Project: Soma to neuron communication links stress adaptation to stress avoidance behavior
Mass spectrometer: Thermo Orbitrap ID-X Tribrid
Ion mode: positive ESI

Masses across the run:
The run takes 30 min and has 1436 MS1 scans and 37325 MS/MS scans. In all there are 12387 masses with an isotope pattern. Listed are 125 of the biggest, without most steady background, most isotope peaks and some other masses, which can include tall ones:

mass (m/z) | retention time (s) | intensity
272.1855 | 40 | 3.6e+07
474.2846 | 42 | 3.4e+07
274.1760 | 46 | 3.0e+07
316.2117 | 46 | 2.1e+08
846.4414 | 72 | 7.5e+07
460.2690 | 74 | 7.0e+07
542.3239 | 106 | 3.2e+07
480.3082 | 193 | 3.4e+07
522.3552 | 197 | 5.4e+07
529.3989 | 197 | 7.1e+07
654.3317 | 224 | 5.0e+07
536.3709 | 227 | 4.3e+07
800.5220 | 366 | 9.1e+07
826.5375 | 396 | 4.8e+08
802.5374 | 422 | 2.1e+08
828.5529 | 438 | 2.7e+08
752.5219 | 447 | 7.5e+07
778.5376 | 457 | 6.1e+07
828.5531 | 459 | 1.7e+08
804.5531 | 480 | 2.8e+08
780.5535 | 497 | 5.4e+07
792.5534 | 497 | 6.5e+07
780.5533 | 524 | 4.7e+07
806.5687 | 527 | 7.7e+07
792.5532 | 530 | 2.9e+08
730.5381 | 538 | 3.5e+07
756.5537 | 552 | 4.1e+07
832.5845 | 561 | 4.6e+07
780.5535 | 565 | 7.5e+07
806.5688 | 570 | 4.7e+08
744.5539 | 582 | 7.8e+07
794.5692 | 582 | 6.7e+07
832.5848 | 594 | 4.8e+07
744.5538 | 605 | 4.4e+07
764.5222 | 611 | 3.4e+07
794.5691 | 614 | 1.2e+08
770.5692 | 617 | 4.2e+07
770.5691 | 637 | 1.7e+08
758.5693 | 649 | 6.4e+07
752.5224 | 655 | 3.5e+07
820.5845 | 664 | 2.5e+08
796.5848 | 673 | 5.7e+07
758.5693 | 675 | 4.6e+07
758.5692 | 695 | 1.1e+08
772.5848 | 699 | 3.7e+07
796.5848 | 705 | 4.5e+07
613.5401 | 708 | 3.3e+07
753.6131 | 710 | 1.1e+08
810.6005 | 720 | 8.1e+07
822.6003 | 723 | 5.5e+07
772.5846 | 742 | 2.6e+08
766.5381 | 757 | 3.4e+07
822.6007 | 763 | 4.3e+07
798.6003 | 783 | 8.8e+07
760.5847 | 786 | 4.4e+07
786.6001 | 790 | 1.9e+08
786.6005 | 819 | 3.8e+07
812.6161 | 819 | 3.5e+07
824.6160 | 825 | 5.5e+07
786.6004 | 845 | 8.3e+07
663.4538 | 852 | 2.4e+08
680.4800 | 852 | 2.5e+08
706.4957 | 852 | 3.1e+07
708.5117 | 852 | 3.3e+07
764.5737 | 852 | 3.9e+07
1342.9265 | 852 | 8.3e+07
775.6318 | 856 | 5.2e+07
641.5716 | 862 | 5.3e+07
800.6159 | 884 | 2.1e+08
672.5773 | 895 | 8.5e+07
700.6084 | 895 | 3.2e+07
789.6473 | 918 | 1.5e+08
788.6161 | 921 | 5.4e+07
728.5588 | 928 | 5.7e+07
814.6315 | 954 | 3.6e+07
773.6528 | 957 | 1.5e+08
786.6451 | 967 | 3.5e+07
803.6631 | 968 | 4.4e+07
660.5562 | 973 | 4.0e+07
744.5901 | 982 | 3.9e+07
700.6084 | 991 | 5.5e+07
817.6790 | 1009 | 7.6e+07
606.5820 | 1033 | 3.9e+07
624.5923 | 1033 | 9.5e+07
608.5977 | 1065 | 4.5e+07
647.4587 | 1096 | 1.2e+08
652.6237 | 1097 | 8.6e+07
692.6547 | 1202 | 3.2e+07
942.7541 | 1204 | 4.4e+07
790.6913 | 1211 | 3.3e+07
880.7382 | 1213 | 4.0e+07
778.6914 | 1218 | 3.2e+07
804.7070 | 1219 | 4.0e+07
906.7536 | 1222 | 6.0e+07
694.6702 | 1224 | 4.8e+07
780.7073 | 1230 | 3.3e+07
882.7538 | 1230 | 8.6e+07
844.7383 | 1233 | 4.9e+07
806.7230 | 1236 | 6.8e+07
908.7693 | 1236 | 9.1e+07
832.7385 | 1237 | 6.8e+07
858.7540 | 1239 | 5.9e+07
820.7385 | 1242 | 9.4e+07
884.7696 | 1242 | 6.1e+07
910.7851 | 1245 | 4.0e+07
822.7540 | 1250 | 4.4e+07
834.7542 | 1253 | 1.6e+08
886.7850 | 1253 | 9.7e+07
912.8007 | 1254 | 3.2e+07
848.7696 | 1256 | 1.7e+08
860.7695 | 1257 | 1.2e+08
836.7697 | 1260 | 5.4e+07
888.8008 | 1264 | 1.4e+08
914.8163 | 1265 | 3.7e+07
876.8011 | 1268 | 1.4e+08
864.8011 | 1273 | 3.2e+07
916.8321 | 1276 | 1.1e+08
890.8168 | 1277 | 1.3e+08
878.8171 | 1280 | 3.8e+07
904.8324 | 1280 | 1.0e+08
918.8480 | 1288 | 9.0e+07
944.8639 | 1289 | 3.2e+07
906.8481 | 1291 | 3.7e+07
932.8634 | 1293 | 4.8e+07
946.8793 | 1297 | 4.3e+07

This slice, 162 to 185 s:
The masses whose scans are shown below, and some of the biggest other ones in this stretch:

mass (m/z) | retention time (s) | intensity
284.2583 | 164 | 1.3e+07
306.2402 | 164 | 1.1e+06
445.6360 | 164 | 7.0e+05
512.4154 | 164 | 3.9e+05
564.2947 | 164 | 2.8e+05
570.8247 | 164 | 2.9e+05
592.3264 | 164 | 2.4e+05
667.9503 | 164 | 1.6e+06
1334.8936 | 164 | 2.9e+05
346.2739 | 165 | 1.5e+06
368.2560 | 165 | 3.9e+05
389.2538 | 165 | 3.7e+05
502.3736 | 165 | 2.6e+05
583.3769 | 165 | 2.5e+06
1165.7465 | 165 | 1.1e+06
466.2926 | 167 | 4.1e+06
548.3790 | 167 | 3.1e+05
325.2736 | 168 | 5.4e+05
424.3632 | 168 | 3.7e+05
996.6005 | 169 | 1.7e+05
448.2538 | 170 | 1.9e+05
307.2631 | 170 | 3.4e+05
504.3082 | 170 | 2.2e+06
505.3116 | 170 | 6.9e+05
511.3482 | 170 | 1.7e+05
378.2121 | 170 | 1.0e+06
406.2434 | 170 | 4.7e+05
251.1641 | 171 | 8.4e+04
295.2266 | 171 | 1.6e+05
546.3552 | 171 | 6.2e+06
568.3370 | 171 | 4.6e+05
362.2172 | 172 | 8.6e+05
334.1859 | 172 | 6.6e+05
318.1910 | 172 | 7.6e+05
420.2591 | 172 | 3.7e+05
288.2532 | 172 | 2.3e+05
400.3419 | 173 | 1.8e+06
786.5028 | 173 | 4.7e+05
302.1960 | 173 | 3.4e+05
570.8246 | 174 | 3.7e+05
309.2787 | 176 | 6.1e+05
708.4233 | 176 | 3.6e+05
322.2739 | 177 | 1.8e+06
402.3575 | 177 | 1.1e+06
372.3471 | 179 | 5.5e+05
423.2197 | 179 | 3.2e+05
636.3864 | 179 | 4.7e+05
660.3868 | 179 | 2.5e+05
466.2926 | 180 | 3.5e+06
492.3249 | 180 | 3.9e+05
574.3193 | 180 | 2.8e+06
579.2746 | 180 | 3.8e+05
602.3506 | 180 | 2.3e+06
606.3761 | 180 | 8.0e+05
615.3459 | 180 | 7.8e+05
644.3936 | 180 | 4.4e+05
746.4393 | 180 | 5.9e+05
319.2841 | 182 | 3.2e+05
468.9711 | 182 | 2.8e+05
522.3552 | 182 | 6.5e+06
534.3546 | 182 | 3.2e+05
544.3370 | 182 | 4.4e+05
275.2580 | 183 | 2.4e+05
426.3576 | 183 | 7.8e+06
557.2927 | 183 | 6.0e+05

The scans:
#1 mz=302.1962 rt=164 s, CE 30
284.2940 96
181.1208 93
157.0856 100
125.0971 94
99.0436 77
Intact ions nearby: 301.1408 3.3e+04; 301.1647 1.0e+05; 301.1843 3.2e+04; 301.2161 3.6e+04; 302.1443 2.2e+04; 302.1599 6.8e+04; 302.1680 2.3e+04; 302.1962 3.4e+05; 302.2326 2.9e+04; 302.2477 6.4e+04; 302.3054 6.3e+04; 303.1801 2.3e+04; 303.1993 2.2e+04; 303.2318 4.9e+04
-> Composition C15H28NO5+; not identified further. A better scan would help confirm this.

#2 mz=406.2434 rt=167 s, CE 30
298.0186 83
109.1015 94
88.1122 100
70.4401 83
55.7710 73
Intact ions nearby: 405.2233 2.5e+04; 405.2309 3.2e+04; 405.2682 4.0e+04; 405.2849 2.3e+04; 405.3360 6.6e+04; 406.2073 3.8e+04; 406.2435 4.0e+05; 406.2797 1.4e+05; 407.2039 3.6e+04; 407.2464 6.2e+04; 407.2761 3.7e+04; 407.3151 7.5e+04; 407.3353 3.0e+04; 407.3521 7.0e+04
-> Ion formula probably C19H36NO8+. A better scan would help confirm this. Much of the strong signal is not assigned to this ion.

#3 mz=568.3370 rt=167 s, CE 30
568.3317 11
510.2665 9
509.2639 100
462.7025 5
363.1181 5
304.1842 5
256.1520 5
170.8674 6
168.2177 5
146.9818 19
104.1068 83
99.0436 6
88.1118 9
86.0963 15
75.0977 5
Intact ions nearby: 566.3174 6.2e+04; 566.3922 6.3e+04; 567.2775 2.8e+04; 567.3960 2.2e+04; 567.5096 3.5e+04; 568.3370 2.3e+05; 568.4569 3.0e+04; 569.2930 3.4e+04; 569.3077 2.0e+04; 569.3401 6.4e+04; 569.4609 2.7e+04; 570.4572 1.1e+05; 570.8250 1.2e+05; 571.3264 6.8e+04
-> Ion C28H52NNaO7P+, likely [M+Na]+ of C28H52NO7P; structure open. Likely class: Glycerophospholipids.
Peak formulas, by exact mass: 86.0963 C5H12N+; 88.1118 C5H14N+; 99.0436 C5H7O2+; 104.1068 C5H14NO+; 146.9818 C2H5NaO4P+; 256.1520 C11H23NNaO4+; 509.2639 C25H43NaO7P+ (C3H9N lost); 568.3317 C28H52NNaO7P+ precursor

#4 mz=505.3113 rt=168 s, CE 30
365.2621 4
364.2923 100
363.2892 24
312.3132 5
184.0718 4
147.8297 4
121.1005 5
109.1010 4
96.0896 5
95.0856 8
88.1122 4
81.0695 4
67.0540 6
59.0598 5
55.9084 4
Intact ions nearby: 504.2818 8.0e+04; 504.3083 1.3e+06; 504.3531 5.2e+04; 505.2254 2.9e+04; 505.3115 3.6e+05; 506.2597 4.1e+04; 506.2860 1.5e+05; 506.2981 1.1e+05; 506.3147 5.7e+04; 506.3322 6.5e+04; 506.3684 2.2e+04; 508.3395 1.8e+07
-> Ion formula probably C25H47NO7P+. The selected precursor is its M+1 isotope peak.

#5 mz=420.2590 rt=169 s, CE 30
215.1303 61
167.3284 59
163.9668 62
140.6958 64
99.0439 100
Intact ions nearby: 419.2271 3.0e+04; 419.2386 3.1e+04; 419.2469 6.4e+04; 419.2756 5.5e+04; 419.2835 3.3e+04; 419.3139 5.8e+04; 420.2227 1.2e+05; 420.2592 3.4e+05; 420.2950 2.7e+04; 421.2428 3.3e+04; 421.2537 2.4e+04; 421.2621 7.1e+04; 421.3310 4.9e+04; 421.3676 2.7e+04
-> Ion formula probably C20H38NO8+. A better scan would help confirm this. Much of the strong signal is not assigned to this ion.

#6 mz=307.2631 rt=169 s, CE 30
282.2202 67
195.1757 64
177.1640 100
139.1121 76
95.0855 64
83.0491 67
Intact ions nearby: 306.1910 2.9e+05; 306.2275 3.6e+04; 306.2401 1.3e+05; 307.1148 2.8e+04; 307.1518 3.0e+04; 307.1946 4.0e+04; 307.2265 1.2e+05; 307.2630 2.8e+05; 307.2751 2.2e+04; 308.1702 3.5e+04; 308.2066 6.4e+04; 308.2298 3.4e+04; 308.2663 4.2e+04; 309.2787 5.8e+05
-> Composition C20H35O2+; not identified further. Likely class: Prenol lipids.
Chance of each structure for C20H34O2 [M+H]+: 16-hydroxy-2,6,10,14-tetramethylhexadeca-2,6,14-trien-4-one, CC(C)=CC(=O)CC(C)=CCCC(C)CCCC(C)=CCO: 0.25; other: 0.75
Peak formulas, by exact mass: 83.0491 C5H7O+; 95.0855 C7H11+; 139.1121 C9H15O+ (C11H20O lost); 177.1640 C13H21+ (C7H14O2 lost)

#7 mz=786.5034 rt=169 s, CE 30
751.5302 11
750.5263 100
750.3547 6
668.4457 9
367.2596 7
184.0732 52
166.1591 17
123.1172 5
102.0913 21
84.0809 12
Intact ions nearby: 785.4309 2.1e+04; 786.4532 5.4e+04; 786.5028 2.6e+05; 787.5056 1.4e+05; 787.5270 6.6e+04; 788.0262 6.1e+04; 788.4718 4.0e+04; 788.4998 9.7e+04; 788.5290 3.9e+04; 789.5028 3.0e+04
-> Neutral losses: HCl to 750.5263. Low-mass fragments fit 166.1591 C11H20N+, 102.0913 C5H12NO+, 84.0809 C5H10N+. No formula scored well. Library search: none.

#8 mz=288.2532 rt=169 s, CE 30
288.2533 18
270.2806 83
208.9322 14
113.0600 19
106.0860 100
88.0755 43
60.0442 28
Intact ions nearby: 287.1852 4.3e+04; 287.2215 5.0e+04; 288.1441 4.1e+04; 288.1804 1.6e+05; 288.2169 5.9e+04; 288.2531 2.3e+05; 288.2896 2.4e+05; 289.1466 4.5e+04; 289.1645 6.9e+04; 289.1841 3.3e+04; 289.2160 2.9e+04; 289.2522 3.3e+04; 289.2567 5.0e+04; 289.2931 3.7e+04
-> Likely Lauryl diethanolamide, CCCCCCCCCCCC(=O)N(CCO)CCO or a close isomer (C16H33NO3, [M+H]+). Likely class: Fatty Acyls. The spectrum may be mixed.
Peak formulas, by exact mass: 60.0442 C2H6NO+; 88.0755 C4H10NO+; 106.0860 C4H12NO2+ (C12H22O lost); 113.0600 C6H9O2+; 288.2533 C16H34NO3+ precursor

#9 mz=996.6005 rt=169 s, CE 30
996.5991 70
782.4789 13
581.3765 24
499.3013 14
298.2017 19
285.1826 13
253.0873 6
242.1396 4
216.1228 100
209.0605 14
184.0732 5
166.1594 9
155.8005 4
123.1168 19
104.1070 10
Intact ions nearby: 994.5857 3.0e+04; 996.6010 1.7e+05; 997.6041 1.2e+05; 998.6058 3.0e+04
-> Low-mass fragments fit 123.1168 C9H15+, 104.1070 C5H14NO+. No formula scored well. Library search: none.

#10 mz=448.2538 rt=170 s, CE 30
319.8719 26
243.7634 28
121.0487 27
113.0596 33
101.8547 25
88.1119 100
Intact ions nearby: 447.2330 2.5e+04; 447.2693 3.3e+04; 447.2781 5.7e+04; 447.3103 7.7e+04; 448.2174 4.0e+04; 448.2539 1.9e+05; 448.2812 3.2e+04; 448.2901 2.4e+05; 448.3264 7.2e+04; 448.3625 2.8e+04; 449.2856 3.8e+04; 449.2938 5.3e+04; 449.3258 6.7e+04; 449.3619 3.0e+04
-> Low-mass fragments fit 113.0596 C6H9O2+, 88.1119 C5H14N+. Tentative formulas, best first: C21H38NO9+, score 0.15. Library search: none. The spectrum may be mixed.

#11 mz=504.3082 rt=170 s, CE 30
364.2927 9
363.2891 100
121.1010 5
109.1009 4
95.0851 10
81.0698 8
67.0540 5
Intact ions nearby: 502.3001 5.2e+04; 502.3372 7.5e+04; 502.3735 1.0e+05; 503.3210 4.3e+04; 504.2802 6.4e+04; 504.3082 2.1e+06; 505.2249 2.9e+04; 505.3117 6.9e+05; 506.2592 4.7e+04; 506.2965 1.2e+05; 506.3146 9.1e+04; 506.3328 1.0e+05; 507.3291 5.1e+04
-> Lipid: LPE 20:3 (C25H46NO7P, [M+H]+). Double-bond position and branching are not determined.
Peak formulas, by exact mass: 67.0540 C5H7+; 81.0698 C6H9+; 95.0851 C7H11+; 109.1009 C8H13+; 121.1010 C9H13+; 363.2891 C23H39O3+ (C2H8NO4P lost)

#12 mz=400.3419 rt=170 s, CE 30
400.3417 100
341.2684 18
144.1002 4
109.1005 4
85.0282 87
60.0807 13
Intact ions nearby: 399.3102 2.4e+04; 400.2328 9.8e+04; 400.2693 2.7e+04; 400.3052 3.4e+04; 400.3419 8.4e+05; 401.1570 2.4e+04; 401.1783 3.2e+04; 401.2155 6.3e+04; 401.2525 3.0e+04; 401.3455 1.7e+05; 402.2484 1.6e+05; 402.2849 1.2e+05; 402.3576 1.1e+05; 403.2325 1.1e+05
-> Lipid: CAR 16:0 (C23H45NO4, [M+H]+). The spectrum gives chain length, not branching or attachment site.
Peak formulas, by exact mass: 60.0807 C3H10N+; 85.0282 C4H5O2+; 109.1005 C8H13+; 341.2684 C20H37O4+ (C3H9N lost); 400.3417 C23H46NO4+ precursor

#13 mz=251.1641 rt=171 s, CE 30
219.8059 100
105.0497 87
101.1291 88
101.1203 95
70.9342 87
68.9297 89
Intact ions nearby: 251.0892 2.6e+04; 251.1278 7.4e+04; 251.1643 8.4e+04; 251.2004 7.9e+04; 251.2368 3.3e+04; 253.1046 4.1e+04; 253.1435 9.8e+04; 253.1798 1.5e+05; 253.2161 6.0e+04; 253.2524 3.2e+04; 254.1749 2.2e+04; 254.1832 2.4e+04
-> Ion formula probably C15H23O3+. A better scan would help confirm this. Much of the strong signal is not assigned to this ion. The spectrum may be mixed.

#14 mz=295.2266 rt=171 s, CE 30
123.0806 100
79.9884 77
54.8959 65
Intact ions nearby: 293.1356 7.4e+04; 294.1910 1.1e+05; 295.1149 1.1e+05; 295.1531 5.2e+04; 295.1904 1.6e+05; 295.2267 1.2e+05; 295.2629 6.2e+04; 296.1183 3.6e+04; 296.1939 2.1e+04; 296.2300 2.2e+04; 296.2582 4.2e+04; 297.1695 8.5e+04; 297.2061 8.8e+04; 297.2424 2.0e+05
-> Composition C18H31O3+; not identified further. A better scan would help confirm this. The spectrum may be mixed.
Chance of each structure for C18H30O3 [M+H]+: 2-[3-ethyl-5-(4-ethyl-2-methylheptyl)furan-2-yl]acetic acid, CCCC(CC)CC(C)Cc1cc(CC)c(CC(=O)O)o1: 0.07; CCCCC(C)CC1(CC)C=C(CC)C(=CC(=O)OC)O1: 0.06; other: 0.87
Peak formulas, by exact mass: 79.9884 C4O2+•; 123.0806 C8H11O+ (C10H20O2 lost)

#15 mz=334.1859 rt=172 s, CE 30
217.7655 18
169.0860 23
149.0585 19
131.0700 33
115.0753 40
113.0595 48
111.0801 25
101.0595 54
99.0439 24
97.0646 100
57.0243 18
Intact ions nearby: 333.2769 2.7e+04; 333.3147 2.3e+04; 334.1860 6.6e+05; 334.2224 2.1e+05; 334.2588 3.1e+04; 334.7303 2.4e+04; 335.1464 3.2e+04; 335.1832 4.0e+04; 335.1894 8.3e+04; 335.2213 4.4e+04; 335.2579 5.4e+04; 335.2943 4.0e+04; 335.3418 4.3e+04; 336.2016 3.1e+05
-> Composition C15H28NO7+; not identified further.
Peak formulas, by exact mass: 97.0646 C6H9O+; 99.0439 C5H7O2+; 101.0595 C5H9O2+; 111.0801 C7H11O+; 113.0595 C6H9O2+; 115.0753 C6H11O2+; 131.0700 C6H11O3+; 149.0585 C9H9O2+; 169.0860 C9H13O3+ (C6H15NO4 lost)

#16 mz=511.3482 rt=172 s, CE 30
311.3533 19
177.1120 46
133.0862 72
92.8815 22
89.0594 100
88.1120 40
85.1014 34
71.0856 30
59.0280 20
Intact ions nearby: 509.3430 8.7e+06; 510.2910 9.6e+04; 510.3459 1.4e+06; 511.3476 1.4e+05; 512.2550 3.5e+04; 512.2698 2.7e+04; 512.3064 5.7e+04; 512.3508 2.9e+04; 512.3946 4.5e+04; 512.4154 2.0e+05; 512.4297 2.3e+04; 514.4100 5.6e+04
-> Low-mass fragments fit 89.0594 C4H9O2+, 88.1120 C5H14N+, 85.1014 C6H13+, 71.0856 C5H11+. No formula scored well. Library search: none.

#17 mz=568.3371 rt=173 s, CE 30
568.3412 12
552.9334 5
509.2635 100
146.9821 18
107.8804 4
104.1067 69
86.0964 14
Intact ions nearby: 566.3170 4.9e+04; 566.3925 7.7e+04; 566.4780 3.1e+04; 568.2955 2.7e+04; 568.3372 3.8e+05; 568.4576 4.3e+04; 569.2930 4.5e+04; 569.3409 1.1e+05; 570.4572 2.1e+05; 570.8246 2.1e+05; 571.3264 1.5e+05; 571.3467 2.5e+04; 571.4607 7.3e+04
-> Ion C28H52NNaO7P+, likely [M+Na]+ of C28H52NO7P; structure open. Likely class: Glycerophospholipids.
Peak formulas, by exact mass: 86.0964 C5H12N+; 104.1067 C5H14NO+; 146.9821 C2H5NaO4P+; 509.2635 C25H43NaO7P+ (C3H9N lost); 568.3412 C28H52NNaO7P+ precursor

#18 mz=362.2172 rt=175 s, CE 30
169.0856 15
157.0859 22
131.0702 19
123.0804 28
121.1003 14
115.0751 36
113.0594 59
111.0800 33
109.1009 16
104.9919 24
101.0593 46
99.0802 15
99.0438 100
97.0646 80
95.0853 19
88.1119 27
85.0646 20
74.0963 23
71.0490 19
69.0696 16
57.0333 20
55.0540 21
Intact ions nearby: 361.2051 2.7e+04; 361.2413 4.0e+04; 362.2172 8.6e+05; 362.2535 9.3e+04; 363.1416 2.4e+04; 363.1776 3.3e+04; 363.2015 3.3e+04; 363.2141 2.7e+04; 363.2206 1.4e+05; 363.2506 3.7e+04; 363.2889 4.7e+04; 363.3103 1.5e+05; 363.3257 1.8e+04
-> Composition C17H32NO7+; not identified further.
Peak formulas, by exact mass: 55.0540 C4H7+; 57.0333 C3H5O+; 69.0696 C5H9+; 71.0490 C4H7O+; 85.0646 C5H9O+; 95.0853 C7H11+; 97.0646 C6H9O+; 99.0438 C5H7O2+; 99.0802 C6H11O+; 101.0593 C5H9O2+; 109.1009 C8H13+; 111.0800 C7H11O+; 113.0594 C6H9O2+; 115.0751 C6H11O2+; 121.1003 C9H13+; 123.0804 C8H11O+; 131.0702 C6H11O3+; 157.0859 C8H13O3+; 169.0856 C9H13O3+ (C8H19NO4 lost)

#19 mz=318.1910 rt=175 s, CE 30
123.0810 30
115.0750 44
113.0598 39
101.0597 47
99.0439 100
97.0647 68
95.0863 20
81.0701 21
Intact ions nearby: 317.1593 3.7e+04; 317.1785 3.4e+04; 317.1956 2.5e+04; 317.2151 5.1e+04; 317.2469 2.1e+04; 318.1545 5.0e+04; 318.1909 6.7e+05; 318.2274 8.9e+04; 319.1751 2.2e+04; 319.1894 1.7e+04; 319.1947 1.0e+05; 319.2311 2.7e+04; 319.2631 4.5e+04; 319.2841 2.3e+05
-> Ion C15H28NO6+, likely [M+NH4]+ of C15H24O6; structure open.
Peak formulas, by exact mass: 81.0701 C6H9+; 95.0863 C7H11+; 97.0647 C6H9O+; 99.0439 C5H7O2+; 101.0597 C5H9O2+; 113.0598 C6H9O2+; 115.0750 C6H11O2+; 123.0810 C8H11O+ (C7H17NO5 lost)

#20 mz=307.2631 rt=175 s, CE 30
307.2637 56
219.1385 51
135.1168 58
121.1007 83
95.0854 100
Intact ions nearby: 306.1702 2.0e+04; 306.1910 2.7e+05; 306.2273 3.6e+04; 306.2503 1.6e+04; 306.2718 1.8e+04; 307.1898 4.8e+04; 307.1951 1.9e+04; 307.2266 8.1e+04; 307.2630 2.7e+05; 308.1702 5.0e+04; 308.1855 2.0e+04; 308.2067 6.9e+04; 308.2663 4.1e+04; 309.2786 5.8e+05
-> Composition C20H35O2+; not identified further.
Chance of each structure for C20H34O2 [M+H]+: 2,16-Kauranediol, CC1(C)CC(O)CC2(C)C1CCC13CC(CCC12)C(C)(O)C3: 0.09; Stemodin, CC1(C)CC(O)CC2(C)C1CCC1CC3CC12CCC3(C)O: 0.03; other: 0.88
Peak formulas, by exact mass: 95.0854 C7H11+; 121.1007 C9H13+ (C11H22O2 lost); 135.1168 C10H15+ (C10H20O2 lost); 307.2637 C20H35O2+ precursor

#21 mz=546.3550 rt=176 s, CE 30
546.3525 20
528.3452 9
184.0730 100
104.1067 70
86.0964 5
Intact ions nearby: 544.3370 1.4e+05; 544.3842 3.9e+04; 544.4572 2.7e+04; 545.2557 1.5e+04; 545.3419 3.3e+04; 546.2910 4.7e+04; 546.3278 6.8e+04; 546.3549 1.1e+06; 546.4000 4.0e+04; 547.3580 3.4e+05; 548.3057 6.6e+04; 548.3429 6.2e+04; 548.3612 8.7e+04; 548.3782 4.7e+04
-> Comes out with scan 3, and together they fit one molecule, C28H52NO7P, as [M+Na]+ there and [M+H]+ here. Fragments are those of a lysophosphatidylcholine. Mass fits LPC 20:3, C28H52NO7P, as [M+H]+. Double-bond position and branching are not determined.
Peak formulas, by exact mass: 86.0964 C5H12N+; 104.1067 C5H14NO+; 184.0730 C5H15NO4P+; 528.3452 C28H51NO6P+ (H2O lost); 546.3525 C28H53NO7P+ precursor

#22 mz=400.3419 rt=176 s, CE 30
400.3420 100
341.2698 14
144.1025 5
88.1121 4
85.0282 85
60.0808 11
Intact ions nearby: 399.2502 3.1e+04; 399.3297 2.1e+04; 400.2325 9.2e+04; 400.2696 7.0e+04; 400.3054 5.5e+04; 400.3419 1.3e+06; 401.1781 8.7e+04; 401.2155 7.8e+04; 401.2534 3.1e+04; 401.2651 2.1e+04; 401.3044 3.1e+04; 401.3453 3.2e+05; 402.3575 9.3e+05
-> Composition C23H46NO4+; not identified further. Likely class: Fatty Acyls.
Peak formulas, by exact mass: 60.0808 C3H10N+; 85.0282 C4H5O2+; 88.1121 C5H14N+; 144.1025 C7H14NO2+; 400.3420 C23H46NO4+ precursor

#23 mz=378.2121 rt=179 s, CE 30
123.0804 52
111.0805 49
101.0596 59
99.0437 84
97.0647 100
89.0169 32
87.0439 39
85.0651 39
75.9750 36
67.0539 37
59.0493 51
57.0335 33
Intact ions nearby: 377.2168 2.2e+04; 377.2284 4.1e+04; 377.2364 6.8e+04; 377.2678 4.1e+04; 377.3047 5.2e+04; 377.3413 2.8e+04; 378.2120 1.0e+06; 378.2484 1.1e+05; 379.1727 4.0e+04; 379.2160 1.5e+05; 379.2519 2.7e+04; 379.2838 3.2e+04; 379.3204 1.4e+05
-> Ion C17H32NO8+, likely [M+NH4]+ of C17H28O8; structure open.
Chance of each structure for C17H28O8 [M+NH4]+: C(OCC(COCC1CO1)(COCC1CO1)COCC1CO1)C1CO1: 0.27; CCC(=O)OCC(COC(=O)CC)(COC(=O)CC)COC(=O)CC: 0.05; other: 0.68
Peak formulas, by exact mass: 57.0335 C3H5O+; 59.0493 C3H7O+; 67.0539 C5H7+; 85.0651 C5H9O+; 87.0439 C4H7O2+; 97.0647 C6H9O+; 99.0437 C5H7O2+; 101.0596 C5H9O2+; 111.0805 C7H11O+; 123.0804 C8H11O+

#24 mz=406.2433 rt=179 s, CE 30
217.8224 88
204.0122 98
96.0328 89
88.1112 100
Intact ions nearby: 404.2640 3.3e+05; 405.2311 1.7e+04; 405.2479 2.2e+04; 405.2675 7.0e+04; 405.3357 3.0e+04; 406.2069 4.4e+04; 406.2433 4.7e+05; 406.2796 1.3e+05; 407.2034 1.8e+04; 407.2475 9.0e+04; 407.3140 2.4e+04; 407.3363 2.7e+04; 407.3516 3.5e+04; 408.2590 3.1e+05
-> Composition C19H36NO8+; not identified further. A better scan would help confirm this.

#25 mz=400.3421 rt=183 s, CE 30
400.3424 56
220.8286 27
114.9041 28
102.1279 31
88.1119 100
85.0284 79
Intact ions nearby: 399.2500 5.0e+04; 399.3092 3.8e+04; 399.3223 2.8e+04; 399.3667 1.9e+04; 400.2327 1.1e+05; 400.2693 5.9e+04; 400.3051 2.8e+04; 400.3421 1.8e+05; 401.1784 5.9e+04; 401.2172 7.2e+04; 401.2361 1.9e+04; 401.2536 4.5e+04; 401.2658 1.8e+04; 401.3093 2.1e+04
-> Composition C23H46NO4+; not identified further. Likely class: Fatty Acyls.
Peak formulas, by exact mass: 85.0284 C4H5O2+; 88.1119 C5H14N+; 102.1279 C6H16N+; 400.3424 C23H46NO4+ precursor

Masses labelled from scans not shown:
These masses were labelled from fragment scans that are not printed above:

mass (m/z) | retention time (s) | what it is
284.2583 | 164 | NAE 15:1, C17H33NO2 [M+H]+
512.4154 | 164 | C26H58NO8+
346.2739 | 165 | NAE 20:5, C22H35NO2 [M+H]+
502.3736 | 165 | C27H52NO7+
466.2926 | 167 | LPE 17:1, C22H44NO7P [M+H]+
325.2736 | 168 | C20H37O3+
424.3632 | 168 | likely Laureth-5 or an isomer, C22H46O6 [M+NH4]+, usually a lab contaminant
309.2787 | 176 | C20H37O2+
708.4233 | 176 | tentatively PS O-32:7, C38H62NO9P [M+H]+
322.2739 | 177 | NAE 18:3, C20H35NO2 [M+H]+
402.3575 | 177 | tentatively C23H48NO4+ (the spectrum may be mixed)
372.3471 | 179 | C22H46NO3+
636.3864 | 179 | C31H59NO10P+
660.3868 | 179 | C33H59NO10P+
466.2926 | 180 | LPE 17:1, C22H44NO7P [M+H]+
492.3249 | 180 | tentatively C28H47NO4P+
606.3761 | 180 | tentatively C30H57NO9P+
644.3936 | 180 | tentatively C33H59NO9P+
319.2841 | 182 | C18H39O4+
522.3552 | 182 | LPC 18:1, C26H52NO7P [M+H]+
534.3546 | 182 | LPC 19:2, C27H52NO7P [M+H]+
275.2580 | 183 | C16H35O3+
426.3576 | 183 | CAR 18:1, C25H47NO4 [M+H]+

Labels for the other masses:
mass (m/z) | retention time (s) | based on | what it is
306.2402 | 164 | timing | probably [M+Na]+ of the molecule that gives 284.2583 (NAE 15:1)
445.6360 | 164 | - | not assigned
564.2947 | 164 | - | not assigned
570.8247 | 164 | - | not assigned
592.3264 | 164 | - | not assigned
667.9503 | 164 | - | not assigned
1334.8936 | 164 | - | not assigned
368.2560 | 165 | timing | probably [M+Na]+ of the molecule that gives 346.2739 (NAE 20:5)
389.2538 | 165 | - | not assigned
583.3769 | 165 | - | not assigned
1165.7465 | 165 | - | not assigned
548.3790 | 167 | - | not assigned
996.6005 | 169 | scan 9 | not assigned
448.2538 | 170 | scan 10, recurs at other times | not assigned (perhaps background, or a peak's tail)
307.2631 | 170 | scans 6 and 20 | C20H35O2+
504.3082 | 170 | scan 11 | LPE 20:3, C25H46NO7P [M+H]+
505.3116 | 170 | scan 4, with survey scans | probably an isotope peak of 504.3082
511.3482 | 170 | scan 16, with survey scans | probably an isotope peak of 508.3394
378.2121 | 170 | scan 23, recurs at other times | probably C17H28O8 [M+NH4]+ (perhaps background, or a peak's tail)
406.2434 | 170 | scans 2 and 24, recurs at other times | tentatively C19H36NO8+ (the spectrum may be mixed) (perhaps background, or a peak's tail)
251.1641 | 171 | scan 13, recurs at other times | tentatively C15H23O3+ (the spectrum may be mixed) (perhaps background, or a peak's tail)
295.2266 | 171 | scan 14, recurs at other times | probably C18H31O3+ (the spectrum may be mixed) (perhaps background, or a peak's tail)
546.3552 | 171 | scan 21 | LPC 20:3, C28H52NO7P [M+H]+
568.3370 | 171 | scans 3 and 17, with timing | probably [M+Na]+ of the molecule that gives 546.3552 (LPC 20:3)
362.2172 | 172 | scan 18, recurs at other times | C17H32NO7+ (perhaps background, or a peak's tail)
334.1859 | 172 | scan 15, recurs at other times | C15H28NO7+ (perhaps background, or a peak's tail)
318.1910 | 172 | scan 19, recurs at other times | probably C15H24O6 [M+NH4]+ (perhaps background, or a peak's tail)
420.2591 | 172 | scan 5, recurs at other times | tentatively C20H38NO8+ (the spectrum may be mixed) (perhaps background, or a peak's tail)
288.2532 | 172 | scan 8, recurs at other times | likely Lauryl diethanolamide or an isomer, C16H33NO3 [M+H]+ (the spectrum may be mixed), usually a lab contaminant (perhaps background, or a peak's tail)
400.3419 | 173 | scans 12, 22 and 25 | CAR 16:0, C23H45NO4 [M+H]+
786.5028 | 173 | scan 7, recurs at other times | not assigned (perhaps background, or a peak's tail)
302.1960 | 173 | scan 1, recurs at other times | probably C15H28NO5+ (perhaps background, or a peak's tail)
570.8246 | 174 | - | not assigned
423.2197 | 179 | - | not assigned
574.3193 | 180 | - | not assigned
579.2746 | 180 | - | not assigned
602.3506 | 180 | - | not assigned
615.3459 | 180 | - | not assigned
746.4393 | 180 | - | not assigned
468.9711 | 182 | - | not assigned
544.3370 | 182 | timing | probably [M+Na]+ of the molecule that gives 522.3552 (LPC 18:1)
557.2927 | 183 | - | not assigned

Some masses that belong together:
- At 164 s, 2 masses probably come from one molecule, NAE 15:1 (C17H33NO2): 284.2583 [M+H]+ and 306.2402 [M+Na]+.
- At 165 s, 2 masses probably come from one molecule, NAE 20:5 (C22H35NO2): 346.2739 [M+H]+ and 368.2560 [M+Na]+.
- At 171 s, 2 masses probably come from one molecule, LPC 20:3 (C28H52NO7P): 546.3552 [M+H]+ and 568.3370 [M+Na]+.
- At 182 s, 2 masses probably come from one molecule, LPC 18:1 (C26H52NO7P): 522.3552 [M+H]+ and 544.3370 [M+Na]+.